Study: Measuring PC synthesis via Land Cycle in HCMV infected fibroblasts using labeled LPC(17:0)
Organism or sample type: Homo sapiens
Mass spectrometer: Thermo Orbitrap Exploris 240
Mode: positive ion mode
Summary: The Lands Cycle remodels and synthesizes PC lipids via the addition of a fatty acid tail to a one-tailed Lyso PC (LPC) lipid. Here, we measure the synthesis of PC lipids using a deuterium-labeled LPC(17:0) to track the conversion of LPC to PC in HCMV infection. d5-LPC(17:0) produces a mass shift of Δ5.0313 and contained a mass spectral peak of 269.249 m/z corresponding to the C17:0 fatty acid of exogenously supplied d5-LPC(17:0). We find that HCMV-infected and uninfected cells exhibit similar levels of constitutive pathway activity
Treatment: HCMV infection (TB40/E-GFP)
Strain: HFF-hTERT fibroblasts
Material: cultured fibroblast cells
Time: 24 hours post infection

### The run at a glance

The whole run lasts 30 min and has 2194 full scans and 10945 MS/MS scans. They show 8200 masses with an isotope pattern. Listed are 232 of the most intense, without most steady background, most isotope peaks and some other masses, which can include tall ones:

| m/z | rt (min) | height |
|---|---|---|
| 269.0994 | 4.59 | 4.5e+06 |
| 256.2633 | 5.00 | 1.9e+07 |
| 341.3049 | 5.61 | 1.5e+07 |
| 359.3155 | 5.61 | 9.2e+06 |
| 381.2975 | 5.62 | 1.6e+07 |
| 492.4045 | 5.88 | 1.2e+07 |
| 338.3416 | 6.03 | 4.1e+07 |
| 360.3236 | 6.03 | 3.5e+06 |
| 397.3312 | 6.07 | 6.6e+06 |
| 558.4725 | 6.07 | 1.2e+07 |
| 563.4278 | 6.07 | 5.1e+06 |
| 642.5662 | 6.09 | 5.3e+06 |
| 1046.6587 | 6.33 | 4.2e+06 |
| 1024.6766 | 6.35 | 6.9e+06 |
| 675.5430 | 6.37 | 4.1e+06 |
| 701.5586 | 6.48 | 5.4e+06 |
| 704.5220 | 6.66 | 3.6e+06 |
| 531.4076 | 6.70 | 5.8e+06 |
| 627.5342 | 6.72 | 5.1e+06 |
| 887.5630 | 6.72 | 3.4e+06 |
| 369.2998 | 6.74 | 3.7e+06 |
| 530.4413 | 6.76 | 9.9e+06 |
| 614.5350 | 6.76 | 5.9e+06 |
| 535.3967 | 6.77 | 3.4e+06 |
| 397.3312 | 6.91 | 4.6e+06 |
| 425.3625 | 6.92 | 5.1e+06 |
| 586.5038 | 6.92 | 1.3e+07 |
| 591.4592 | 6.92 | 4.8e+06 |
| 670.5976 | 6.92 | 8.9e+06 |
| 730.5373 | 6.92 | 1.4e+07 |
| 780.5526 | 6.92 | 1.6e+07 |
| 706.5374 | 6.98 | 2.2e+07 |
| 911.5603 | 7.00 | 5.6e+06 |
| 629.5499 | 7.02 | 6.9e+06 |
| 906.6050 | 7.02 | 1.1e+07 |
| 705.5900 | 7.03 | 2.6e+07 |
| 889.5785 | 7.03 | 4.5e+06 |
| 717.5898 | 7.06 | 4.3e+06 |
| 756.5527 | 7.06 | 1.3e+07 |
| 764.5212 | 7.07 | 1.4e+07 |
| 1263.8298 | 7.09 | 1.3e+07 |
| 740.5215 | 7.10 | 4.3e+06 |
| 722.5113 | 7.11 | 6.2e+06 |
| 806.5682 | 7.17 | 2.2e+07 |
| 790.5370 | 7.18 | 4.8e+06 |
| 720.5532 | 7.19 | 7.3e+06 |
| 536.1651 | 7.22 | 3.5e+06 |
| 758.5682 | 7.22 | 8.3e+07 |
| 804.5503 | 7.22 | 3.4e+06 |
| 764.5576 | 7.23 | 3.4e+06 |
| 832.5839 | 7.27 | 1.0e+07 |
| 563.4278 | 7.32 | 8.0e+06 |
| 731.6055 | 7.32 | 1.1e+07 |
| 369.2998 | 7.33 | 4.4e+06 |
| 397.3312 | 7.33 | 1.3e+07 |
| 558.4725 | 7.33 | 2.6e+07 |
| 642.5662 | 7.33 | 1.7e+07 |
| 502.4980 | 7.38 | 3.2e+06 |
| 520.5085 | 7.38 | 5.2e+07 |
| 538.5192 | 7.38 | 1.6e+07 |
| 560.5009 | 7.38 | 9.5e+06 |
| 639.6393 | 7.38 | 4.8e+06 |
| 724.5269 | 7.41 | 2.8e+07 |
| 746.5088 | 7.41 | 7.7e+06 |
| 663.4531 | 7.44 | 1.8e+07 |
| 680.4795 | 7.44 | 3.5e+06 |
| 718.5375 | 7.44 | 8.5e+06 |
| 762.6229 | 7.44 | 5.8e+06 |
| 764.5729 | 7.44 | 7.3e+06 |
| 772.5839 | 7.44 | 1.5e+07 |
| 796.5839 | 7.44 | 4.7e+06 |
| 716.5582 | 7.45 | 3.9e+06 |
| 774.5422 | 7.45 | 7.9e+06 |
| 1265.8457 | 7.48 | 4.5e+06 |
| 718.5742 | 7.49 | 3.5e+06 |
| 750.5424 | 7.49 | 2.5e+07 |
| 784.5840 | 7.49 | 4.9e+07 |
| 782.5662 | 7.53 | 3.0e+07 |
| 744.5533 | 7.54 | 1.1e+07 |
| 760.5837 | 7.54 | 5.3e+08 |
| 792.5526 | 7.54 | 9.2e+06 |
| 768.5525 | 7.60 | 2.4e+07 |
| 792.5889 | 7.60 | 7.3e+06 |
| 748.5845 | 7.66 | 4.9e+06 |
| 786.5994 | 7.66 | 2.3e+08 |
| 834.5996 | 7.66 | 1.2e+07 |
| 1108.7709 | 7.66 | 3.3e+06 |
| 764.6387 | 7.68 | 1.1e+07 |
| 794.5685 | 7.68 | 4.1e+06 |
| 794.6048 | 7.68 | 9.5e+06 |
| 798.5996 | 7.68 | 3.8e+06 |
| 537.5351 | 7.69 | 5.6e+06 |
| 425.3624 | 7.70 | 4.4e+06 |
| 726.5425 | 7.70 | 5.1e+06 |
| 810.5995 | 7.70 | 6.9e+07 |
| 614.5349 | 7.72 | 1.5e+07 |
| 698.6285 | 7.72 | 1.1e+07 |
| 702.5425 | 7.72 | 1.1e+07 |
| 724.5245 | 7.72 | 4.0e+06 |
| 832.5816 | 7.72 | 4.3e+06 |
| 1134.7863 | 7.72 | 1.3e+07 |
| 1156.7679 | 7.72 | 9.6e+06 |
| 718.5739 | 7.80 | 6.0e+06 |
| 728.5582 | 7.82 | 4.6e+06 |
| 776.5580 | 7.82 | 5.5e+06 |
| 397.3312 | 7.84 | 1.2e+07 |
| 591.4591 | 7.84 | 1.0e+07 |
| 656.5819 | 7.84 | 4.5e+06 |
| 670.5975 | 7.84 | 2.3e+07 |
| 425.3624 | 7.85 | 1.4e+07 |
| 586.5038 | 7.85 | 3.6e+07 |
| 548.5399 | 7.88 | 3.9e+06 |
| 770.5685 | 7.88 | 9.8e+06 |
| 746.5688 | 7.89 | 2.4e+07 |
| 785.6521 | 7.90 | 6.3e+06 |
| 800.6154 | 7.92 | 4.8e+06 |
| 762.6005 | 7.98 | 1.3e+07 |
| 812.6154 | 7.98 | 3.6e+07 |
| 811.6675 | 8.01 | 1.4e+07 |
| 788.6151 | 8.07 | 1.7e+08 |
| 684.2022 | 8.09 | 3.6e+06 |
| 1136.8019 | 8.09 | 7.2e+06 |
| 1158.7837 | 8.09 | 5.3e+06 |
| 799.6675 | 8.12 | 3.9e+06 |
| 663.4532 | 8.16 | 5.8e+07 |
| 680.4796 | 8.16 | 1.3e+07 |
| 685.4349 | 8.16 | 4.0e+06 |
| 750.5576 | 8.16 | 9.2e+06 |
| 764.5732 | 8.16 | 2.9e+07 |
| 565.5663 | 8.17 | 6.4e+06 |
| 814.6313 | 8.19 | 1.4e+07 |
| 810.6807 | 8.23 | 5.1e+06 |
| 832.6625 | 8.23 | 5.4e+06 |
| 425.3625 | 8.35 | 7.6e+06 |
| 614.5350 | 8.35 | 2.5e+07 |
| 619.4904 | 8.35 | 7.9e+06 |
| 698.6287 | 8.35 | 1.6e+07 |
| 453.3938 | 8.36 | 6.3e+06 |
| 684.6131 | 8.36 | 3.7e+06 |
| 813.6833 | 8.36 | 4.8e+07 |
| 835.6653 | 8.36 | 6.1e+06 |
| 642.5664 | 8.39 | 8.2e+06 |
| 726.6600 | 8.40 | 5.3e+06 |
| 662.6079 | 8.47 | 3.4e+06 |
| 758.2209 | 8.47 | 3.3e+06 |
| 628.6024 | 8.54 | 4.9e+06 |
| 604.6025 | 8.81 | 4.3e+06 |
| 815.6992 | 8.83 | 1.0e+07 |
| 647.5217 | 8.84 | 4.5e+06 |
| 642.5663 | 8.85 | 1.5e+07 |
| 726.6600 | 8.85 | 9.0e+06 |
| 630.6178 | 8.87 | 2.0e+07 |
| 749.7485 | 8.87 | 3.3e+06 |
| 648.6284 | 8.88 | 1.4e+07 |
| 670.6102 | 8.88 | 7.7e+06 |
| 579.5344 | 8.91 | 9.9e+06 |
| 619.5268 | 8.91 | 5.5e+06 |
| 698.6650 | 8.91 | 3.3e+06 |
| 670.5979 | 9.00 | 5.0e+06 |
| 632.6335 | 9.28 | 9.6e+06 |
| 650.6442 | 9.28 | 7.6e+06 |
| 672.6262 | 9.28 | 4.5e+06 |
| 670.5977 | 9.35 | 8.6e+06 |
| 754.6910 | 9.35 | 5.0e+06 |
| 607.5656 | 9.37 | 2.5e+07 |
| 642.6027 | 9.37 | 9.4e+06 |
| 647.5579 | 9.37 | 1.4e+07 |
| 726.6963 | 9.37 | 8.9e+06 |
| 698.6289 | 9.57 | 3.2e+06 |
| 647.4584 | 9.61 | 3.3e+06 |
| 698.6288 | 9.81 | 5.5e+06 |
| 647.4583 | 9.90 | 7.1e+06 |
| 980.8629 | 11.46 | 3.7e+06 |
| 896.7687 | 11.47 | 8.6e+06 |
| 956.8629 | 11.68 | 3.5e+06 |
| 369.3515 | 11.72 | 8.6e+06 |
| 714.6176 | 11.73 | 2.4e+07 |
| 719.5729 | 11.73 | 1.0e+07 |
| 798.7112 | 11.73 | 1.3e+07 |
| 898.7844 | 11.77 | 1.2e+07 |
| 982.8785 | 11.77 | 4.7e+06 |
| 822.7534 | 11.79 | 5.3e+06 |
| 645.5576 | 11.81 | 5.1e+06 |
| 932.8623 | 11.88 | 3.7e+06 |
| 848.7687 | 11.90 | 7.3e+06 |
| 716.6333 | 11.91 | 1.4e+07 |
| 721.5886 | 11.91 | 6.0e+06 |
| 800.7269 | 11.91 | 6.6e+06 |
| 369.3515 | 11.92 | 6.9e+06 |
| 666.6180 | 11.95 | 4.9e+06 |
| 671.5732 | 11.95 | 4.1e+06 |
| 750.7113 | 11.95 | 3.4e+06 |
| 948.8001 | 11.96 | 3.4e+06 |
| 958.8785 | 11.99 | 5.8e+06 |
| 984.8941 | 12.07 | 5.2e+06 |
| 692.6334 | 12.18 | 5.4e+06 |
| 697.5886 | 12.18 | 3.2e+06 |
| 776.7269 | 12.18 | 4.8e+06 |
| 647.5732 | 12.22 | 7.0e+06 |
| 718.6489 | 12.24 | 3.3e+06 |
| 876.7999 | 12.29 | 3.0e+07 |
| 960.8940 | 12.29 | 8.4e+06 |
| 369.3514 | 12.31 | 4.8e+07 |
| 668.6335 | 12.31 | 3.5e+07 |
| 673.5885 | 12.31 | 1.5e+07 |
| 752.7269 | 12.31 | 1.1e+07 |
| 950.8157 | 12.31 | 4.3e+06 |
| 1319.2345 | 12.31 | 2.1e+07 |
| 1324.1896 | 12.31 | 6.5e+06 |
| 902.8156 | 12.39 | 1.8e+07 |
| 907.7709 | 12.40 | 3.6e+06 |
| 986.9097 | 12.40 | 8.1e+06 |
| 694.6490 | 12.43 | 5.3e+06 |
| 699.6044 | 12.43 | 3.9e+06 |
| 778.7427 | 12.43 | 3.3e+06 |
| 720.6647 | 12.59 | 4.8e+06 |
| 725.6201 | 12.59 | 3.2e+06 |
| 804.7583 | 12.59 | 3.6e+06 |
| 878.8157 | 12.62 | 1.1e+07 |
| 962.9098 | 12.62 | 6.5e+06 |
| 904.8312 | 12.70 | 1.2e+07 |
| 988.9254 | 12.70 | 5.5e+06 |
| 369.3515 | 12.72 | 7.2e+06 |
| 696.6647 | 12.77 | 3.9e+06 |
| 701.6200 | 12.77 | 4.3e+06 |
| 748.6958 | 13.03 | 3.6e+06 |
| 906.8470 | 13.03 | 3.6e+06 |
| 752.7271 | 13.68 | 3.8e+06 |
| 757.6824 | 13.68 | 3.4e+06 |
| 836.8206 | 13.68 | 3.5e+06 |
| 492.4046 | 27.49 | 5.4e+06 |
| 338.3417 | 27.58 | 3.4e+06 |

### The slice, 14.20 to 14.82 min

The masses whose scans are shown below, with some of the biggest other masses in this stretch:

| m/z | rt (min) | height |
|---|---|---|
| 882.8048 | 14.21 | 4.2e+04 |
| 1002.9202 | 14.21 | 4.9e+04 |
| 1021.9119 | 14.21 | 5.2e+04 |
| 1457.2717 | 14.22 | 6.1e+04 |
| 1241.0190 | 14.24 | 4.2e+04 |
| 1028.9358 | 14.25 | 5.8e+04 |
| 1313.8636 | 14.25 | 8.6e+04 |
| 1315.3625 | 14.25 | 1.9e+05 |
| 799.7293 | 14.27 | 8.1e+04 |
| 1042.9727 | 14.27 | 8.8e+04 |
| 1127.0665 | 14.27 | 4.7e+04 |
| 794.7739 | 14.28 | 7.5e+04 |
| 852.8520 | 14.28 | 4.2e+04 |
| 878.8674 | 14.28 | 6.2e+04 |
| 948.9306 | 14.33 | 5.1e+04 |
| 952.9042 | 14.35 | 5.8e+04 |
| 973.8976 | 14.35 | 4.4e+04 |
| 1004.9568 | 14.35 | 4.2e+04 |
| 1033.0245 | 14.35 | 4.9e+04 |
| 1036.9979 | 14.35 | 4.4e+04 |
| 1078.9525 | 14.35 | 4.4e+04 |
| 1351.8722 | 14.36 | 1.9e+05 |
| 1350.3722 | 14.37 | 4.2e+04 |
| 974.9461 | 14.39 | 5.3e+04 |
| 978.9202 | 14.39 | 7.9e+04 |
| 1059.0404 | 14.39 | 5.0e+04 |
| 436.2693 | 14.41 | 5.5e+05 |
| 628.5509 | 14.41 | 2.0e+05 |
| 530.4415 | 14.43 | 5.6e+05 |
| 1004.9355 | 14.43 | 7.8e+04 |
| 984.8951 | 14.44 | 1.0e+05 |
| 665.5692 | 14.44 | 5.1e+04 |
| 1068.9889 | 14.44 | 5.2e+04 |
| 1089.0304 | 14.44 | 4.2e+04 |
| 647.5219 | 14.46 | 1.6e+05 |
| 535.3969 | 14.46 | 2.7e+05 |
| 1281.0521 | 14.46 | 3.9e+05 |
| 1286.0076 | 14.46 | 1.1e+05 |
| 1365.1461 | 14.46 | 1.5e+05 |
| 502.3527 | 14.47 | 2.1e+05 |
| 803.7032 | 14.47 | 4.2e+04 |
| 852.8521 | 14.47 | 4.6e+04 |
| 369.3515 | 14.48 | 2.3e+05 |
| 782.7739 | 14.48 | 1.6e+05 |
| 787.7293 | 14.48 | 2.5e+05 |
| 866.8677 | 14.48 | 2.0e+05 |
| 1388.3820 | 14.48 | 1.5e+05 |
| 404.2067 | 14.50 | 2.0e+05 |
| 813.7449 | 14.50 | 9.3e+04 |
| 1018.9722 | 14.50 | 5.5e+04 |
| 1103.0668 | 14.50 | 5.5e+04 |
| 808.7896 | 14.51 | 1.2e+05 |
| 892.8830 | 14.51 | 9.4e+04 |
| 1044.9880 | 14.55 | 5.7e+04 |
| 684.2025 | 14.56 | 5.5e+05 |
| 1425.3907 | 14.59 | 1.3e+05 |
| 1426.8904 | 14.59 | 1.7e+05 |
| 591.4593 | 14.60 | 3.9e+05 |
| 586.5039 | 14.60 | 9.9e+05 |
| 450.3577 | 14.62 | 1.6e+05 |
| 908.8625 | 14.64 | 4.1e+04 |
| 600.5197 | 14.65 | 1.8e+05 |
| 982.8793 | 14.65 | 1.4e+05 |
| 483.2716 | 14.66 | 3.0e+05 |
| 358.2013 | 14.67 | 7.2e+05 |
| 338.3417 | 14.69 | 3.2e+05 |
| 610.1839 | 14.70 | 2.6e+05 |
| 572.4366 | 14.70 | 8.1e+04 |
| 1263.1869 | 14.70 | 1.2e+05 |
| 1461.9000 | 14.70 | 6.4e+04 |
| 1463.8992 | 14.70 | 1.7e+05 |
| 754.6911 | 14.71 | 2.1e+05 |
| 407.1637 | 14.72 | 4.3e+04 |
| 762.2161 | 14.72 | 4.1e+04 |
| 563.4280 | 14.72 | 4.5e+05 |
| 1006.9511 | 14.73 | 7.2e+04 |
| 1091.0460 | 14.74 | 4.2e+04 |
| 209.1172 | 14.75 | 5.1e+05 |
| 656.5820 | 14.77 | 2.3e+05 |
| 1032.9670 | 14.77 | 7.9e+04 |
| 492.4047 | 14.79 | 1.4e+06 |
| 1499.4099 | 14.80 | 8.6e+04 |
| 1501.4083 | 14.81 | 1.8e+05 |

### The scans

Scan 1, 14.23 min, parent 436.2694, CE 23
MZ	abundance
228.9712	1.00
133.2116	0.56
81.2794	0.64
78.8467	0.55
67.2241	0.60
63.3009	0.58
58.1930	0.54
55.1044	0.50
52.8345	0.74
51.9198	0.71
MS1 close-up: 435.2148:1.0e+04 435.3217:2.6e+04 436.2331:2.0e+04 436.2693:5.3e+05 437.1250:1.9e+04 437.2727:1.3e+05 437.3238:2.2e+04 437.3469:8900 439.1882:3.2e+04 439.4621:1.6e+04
Ion formula probably C24H38NO6+. A better scan would help confirm this. Much of the strong signal is not assigned to this ion.

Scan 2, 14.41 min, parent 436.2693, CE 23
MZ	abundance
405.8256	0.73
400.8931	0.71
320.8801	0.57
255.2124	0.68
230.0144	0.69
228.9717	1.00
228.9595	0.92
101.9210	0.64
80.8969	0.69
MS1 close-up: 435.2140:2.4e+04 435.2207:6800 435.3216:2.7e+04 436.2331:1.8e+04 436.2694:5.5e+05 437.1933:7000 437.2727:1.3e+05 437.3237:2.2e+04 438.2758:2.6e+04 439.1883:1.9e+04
Ion formula probably C24H38NO6+. A better scan would help confirm this. Much of the strong signal is not assigned to this ion.

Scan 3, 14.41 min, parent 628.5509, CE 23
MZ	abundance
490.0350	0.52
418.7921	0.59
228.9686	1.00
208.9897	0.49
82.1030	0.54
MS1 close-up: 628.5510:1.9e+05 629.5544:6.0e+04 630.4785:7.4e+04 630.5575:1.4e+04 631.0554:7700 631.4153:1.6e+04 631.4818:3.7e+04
Ion formula probably C37H74NO6+. A better scan would help confirm this. Much of the strong signal is not assigned to this ion.

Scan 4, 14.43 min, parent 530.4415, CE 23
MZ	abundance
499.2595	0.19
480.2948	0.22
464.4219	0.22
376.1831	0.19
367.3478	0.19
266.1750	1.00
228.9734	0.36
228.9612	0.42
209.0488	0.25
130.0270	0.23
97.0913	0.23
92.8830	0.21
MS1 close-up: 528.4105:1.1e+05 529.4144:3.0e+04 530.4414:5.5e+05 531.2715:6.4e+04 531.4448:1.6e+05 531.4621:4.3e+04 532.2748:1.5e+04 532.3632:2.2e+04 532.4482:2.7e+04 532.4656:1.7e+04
The ion is C30H60NO6+. A better scan would help confirm this.

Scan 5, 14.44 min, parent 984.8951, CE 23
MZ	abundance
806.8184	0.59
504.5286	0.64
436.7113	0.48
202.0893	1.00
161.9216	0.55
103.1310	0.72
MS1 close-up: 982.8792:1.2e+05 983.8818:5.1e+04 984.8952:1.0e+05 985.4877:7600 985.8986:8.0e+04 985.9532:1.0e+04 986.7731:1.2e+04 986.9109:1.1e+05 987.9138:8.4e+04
Ion formula probably C63H118NO6+. Much of the strong signal is not assigned to this ion.

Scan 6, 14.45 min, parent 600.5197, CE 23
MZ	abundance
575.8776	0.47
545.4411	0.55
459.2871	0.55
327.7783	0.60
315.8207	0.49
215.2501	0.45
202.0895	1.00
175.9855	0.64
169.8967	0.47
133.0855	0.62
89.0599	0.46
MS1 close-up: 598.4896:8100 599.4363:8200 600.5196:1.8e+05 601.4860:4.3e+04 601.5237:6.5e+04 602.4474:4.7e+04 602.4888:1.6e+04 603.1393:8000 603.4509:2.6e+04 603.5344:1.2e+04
Ion formula probably C35H70NO6+. A better scan would help confirm this. Much of the strong signal is not assigned to this ion.

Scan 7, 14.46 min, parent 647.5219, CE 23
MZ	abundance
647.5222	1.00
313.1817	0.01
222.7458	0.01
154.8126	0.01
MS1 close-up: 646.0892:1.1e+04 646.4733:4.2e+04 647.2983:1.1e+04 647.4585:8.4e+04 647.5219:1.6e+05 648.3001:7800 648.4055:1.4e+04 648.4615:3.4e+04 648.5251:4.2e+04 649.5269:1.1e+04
The ion is C38H72NaO6+. This ion alone may not settle the call.

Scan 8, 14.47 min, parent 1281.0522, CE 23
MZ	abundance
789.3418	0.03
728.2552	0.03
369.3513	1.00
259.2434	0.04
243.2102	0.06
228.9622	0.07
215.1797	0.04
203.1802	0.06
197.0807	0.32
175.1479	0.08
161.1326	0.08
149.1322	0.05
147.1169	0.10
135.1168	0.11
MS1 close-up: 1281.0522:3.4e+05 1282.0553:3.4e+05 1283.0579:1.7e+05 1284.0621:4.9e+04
No confident match or formula.

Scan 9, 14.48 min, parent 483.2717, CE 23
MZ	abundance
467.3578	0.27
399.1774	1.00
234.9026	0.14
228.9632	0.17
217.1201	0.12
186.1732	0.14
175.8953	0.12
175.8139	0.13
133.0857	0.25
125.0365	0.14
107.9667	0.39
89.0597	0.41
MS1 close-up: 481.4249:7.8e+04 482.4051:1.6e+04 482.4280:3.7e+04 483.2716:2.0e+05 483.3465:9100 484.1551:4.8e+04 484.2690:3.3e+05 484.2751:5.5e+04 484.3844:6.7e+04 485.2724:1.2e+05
No confident match or formula.

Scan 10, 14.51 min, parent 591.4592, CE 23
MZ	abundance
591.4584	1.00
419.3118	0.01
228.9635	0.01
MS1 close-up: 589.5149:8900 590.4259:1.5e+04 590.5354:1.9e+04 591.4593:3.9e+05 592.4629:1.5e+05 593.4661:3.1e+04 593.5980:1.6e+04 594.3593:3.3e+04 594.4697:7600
Ion formula probably C34H64NaO6+. A better scan would help confirm this.

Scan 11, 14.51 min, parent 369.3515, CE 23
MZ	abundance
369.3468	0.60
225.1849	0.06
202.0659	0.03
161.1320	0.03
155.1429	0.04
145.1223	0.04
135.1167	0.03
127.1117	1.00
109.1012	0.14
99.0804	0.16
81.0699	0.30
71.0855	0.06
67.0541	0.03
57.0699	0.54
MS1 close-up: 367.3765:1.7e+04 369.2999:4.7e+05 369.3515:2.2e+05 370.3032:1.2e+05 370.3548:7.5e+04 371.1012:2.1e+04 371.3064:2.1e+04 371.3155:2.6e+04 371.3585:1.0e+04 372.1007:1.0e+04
The ion is C27H45+. A better scan would help confirm this. The spectrum may be mixed.

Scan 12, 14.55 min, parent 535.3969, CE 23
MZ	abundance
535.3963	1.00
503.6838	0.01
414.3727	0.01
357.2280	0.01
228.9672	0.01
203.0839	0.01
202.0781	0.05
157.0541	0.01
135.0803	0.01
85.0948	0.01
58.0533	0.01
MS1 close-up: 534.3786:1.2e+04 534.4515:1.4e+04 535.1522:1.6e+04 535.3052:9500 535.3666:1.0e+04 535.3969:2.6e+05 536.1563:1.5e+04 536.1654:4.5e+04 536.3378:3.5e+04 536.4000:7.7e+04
Ion formula probably C30H56NaO6+. This ion alone may not settle the call.

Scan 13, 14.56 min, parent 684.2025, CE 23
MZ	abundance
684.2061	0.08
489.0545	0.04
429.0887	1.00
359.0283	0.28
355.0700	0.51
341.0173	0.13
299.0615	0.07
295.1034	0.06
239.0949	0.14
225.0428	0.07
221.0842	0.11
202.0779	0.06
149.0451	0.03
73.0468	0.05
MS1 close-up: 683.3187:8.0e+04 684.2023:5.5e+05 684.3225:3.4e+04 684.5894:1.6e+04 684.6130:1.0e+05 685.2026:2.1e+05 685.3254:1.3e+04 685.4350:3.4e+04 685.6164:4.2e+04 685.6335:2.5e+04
Reads as siloxane background ion. Estimated probability 0.95.

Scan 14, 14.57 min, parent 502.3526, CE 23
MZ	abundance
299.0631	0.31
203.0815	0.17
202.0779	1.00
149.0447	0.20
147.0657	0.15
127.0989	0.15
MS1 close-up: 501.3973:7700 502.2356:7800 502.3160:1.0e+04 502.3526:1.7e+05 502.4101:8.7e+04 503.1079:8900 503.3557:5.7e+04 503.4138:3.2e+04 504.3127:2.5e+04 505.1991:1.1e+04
Reads as siloxane background ion. A better scan would help confirm this. Estimated probability 0.93.

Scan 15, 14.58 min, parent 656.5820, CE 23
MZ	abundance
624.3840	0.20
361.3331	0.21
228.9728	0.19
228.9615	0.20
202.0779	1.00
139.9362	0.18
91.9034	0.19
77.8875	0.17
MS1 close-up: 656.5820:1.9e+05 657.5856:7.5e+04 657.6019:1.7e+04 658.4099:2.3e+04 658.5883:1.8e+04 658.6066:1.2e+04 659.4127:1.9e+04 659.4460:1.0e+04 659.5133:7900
Ion formula probably C39H78NO6+. A better scan would help confirm this.

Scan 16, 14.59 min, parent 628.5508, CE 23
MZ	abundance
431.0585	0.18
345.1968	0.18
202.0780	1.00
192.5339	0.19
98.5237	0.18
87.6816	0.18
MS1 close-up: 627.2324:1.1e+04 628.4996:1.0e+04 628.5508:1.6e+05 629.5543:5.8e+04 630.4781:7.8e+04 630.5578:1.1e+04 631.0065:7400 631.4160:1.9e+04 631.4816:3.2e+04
Ion formula probably C37H74NO6+. A better scan would help confirm this.

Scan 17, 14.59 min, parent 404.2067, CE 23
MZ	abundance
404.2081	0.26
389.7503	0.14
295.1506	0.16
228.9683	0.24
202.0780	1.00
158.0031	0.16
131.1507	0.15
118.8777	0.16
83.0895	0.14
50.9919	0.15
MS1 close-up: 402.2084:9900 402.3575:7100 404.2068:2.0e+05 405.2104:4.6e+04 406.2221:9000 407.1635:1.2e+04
Ion formula probably C22H30NO6+. A better scan would help confirm this. Much of the strong signal is not assigned to this ion.

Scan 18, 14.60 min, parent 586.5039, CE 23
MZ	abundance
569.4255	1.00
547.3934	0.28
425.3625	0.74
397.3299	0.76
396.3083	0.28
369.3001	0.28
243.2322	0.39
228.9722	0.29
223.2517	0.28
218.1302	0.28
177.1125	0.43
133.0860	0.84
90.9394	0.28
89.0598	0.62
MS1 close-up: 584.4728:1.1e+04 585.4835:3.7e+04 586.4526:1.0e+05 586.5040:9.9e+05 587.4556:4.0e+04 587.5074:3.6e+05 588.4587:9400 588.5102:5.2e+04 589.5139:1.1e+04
The ion is C34H68NO6+. Estimated probability 1.00. Likely class: Glycerolipids.
Annotated peaks:
425.3625 C26H49O4+
397.3299 C24H45O4+
369.3001 C22H41O4+
243.2322 C15H31O2+
218.1302 C14H18O2+•

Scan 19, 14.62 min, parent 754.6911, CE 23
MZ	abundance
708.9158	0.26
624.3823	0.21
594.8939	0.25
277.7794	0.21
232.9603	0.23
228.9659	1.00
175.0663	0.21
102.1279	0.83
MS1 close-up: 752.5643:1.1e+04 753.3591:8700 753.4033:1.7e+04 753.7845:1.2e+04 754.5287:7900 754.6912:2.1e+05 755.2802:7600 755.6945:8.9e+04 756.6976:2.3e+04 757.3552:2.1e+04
Ion formula probably C46H92NO6+. Much of the strong signal is not assigned to this ion.

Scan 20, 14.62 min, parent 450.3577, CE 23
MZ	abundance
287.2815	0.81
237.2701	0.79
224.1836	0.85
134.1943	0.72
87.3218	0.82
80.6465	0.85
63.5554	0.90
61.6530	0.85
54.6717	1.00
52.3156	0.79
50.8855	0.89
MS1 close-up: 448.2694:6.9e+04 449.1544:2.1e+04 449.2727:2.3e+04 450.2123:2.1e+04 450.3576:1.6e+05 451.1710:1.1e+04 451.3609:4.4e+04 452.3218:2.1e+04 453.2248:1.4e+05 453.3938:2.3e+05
Ion formula probably C27H48NO4+. Much of the strong signal is not assigned to this ion.

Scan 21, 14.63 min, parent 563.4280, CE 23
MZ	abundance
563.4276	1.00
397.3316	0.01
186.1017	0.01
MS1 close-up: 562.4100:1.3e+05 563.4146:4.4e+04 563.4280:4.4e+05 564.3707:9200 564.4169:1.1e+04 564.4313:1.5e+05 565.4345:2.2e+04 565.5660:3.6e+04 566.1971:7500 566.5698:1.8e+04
Ion formula probably C32H60NaO6+.
Annotated peaks:
563.4276 C32H60NaO6+ precursor
397.3316 C24H45O4+

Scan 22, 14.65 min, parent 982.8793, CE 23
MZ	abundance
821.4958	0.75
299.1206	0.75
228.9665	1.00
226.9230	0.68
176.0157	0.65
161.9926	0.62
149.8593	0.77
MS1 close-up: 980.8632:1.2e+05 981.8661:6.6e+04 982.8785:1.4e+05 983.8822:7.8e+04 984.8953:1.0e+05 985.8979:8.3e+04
Ion formula probably C63H116NO6+. Much of the strong signal is not assigned to this ion.

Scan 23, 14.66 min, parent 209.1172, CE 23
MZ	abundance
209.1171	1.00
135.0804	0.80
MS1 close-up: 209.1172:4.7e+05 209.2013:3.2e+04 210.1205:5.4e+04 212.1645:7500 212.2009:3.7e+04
Ion C12H17O3+, likely [M+H]+ of C12H16O3; structure open. Estimated probability 0.78.
Annotated peaks:
209.1171 C12H17O3+ precursor
135.0804 C9H11O+ (loss of C3H6O2)

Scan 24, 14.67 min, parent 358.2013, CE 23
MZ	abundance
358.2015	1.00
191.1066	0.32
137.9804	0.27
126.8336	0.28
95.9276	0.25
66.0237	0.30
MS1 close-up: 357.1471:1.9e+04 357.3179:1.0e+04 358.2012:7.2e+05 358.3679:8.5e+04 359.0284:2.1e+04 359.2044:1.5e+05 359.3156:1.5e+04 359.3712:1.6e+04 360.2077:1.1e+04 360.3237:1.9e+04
Ion formula probably C21H28NO4+.

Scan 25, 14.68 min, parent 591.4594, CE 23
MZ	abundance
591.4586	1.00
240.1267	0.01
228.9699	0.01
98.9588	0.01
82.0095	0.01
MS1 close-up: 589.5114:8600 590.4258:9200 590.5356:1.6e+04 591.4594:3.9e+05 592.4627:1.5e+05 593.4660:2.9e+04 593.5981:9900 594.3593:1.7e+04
Ion formula probably C34H64NaO6+. A better scan would help confirm this.

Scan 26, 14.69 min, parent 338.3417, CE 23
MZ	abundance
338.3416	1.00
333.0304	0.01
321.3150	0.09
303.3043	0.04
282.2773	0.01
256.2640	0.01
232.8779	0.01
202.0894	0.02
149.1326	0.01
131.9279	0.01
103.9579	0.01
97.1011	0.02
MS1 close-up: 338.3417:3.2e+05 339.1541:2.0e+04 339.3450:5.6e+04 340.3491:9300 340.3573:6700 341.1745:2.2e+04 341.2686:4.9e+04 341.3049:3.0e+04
A weak lead: FA 22:1 amide, C22H43NO, [M+H]+. Estimated probability 0.66.
Annotated peaks:
338.3416 C22H44NO+ precursor
321.3150 C22H41O+ (loss of NH3)
303.3043 C22H39+ (loss of H2O + NH3)
256.2640 C16H34NO+ (loss of C6H10)
149.1326 C11H17+
97.1011 C7H13+

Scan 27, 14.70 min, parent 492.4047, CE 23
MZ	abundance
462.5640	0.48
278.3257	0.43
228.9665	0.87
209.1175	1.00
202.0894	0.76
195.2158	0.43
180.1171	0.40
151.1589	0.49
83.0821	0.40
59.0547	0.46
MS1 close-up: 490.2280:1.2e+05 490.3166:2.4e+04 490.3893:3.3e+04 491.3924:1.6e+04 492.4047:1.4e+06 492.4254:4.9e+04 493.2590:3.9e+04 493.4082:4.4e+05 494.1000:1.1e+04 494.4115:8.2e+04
Ion formula probably C30H54NO4+. Much of the strong signal is not assigned to this ion.

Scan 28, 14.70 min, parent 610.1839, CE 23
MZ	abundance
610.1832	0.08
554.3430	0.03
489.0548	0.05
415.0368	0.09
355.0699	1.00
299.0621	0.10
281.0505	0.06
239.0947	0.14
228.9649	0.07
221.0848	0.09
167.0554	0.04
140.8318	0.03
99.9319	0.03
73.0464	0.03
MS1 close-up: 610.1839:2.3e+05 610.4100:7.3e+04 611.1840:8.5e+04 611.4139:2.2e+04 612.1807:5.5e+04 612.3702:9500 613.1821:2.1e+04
Reads as siloxane background ion. Estimated probability 0.95.

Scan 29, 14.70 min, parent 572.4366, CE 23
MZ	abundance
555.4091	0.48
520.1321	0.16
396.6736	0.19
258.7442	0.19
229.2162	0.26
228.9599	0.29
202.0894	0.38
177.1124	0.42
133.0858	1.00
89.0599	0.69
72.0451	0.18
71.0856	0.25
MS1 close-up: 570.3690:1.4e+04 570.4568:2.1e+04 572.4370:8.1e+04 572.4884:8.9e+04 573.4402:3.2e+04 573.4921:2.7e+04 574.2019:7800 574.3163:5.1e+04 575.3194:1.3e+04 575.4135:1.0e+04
[M+NH4]+ of C28H58O10; a weak lead is CCCCCCCCCCOCCOCCOCCOCCOCCOCCOCCOCCOCCO or something close to it. Estimated probability 0.50. The spectrum may be mixed.
Annotated peaks:
555.4091 C28H59O10+ (loss of NH3)
229.2162 C14H29O2+
177.1124 C8H17O4+
133.0858 C6H13O3+
89.0599 C4H9O2+
71.0856 C5H11+

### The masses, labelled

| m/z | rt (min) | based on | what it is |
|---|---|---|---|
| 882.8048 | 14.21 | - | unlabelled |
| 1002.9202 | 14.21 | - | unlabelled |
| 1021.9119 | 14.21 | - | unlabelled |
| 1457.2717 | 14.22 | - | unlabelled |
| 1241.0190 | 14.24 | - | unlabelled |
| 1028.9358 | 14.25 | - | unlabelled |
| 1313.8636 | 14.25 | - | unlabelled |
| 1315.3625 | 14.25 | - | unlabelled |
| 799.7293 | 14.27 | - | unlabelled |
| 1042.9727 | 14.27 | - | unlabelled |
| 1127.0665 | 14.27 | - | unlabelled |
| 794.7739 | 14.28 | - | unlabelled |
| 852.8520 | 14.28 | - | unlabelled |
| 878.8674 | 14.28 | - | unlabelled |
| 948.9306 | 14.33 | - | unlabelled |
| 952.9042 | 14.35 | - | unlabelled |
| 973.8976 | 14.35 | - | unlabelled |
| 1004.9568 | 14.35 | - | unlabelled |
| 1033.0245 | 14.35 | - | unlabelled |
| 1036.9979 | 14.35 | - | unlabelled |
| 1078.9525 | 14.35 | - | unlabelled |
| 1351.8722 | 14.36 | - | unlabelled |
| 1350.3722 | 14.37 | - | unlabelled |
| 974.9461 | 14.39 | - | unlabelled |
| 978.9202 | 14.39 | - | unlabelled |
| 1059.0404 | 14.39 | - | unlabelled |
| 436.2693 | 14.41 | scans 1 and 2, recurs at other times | tentatively C24H38NO6+ (the spectrum may be mixed) (perhaps background, or a peak's tail) |
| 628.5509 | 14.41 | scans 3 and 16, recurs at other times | tentatively C37H74NO6+ (the spectrum may be mixed) (perhaps background, or a peak's tail) |
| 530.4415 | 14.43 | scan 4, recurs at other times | probably C30H60NO6+ (perhaps background, or a peak's tail) |
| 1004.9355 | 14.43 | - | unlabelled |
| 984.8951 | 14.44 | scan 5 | tentatively C63H118NO6+ (the spectrum may be mixed) |
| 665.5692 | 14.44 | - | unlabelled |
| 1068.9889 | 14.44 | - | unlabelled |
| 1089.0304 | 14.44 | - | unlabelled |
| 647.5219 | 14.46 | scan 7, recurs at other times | probably C38H72NaO6+ (perhaps background, or a peak's tail) |
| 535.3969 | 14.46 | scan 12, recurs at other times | tentatively C30H56NaO6+ (perhaps background, or a peak's tail) |
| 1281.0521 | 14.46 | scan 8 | unlabelled |
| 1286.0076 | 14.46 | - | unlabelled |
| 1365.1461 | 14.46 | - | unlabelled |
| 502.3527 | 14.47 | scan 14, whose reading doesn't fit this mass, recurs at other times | unlabelled (perhaps background, or a peak's tail) |
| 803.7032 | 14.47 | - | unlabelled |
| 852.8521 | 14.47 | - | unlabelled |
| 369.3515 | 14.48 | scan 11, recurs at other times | probably C27H45+ (the spectrum may be mixed) (perhaps background, or a peak's tail) |
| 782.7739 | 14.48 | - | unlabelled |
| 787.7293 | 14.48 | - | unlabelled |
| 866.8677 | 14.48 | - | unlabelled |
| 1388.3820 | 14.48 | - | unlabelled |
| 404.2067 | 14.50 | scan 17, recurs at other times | tentatively C22H30NO6+ (the spectrum may be mixed) (perhaps background, or a peak's tail) |
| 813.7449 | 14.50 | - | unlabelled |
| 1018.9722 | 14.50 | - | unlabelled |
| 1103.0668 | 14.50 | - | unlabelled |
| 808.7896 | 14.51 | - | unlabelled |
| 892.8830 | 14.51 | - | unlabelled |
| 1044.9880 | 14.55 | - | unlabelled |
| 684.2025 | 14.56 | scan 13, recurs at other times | probably a siloxane background ion (perhaps background, or a peak's tail) |
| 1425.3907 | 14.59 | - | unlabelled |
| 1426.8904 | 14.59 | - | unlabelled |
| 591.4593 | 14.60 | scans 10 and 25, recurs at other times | tentatively C34H64NaO6+ (perhaps background, or a peak's tail) |
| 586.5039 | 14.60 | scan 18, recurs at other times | C34H68NO6+ (perhaps background, or a peak's tail) |
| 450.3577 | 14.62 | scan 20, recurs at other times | tentatively C27H48NO4+ (the spectrum may be mixed) (perhaps background, or a peak's tail) |
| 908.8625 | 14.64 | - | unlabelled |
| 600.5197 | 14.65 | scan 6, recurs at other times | tentatively C35H70NO6+ (the spectrum may be mixed) (perhaps background, or a peak's tail) |
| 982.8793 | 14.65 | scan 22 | tentatively C63H116NO6+ (the spectrum may be mixed) |
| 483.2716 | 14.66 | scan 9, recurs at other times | unlabelled (perhaps background, or a peak's tail) |
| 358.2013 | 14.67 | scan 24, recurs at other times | tentatively C21H28NO4+ (perhaps background, or a peak's tail) |
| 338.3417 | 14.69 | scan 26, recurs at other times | tentatively FA 22:1 amide, C22H43NO [M+H]+, usually a lab contaminant (perhaps background, or a peak's tail) |
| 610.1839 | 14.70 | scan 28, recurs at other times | probably a siloxane background ion (perhaps background, or a peak's tail) |
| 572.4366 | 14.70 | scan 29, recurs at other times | tentatively CCCCCCCCCCOCCOCCOCCOCCOCCOCCOCCOCCOCCO or an isomer, C28H58O10 [M+NH4]+ (the spectrum may be mixed), usually a lab contaminant (perhaps background, or a peak's tail) |
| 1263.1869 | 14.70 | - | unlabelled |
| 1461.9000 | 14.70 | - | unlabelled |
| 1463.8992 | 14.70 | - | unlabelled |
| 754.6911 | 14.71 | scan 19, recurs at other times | tentatively C46H92NO6+ (the spectrum may be mixed) (perhaps background, or a peak's tail) |
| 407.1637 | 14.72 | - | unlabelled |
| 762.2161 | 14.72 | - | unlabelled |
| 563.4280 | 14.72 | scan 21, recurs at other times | tentatively C32H60NaO6+ (perhaps background, or a peak's tail) |
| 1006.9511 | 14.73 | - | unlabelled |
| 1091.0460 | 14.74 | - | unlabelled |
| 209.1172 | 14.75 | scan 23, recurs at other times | probably C12H16O3 [M+H]+ (perhaps background, or a peak's tail) |
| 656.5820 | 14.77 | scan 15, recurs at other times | tentatively C39H78NO6+ (perhaps background, or a peak's tail) |
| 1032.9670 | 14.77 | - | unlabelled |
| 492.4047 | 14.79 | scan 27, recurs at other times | tentatively C30H54NO4+ (the spectrum may be mixed) (perhaps background, or a peak's tail) |
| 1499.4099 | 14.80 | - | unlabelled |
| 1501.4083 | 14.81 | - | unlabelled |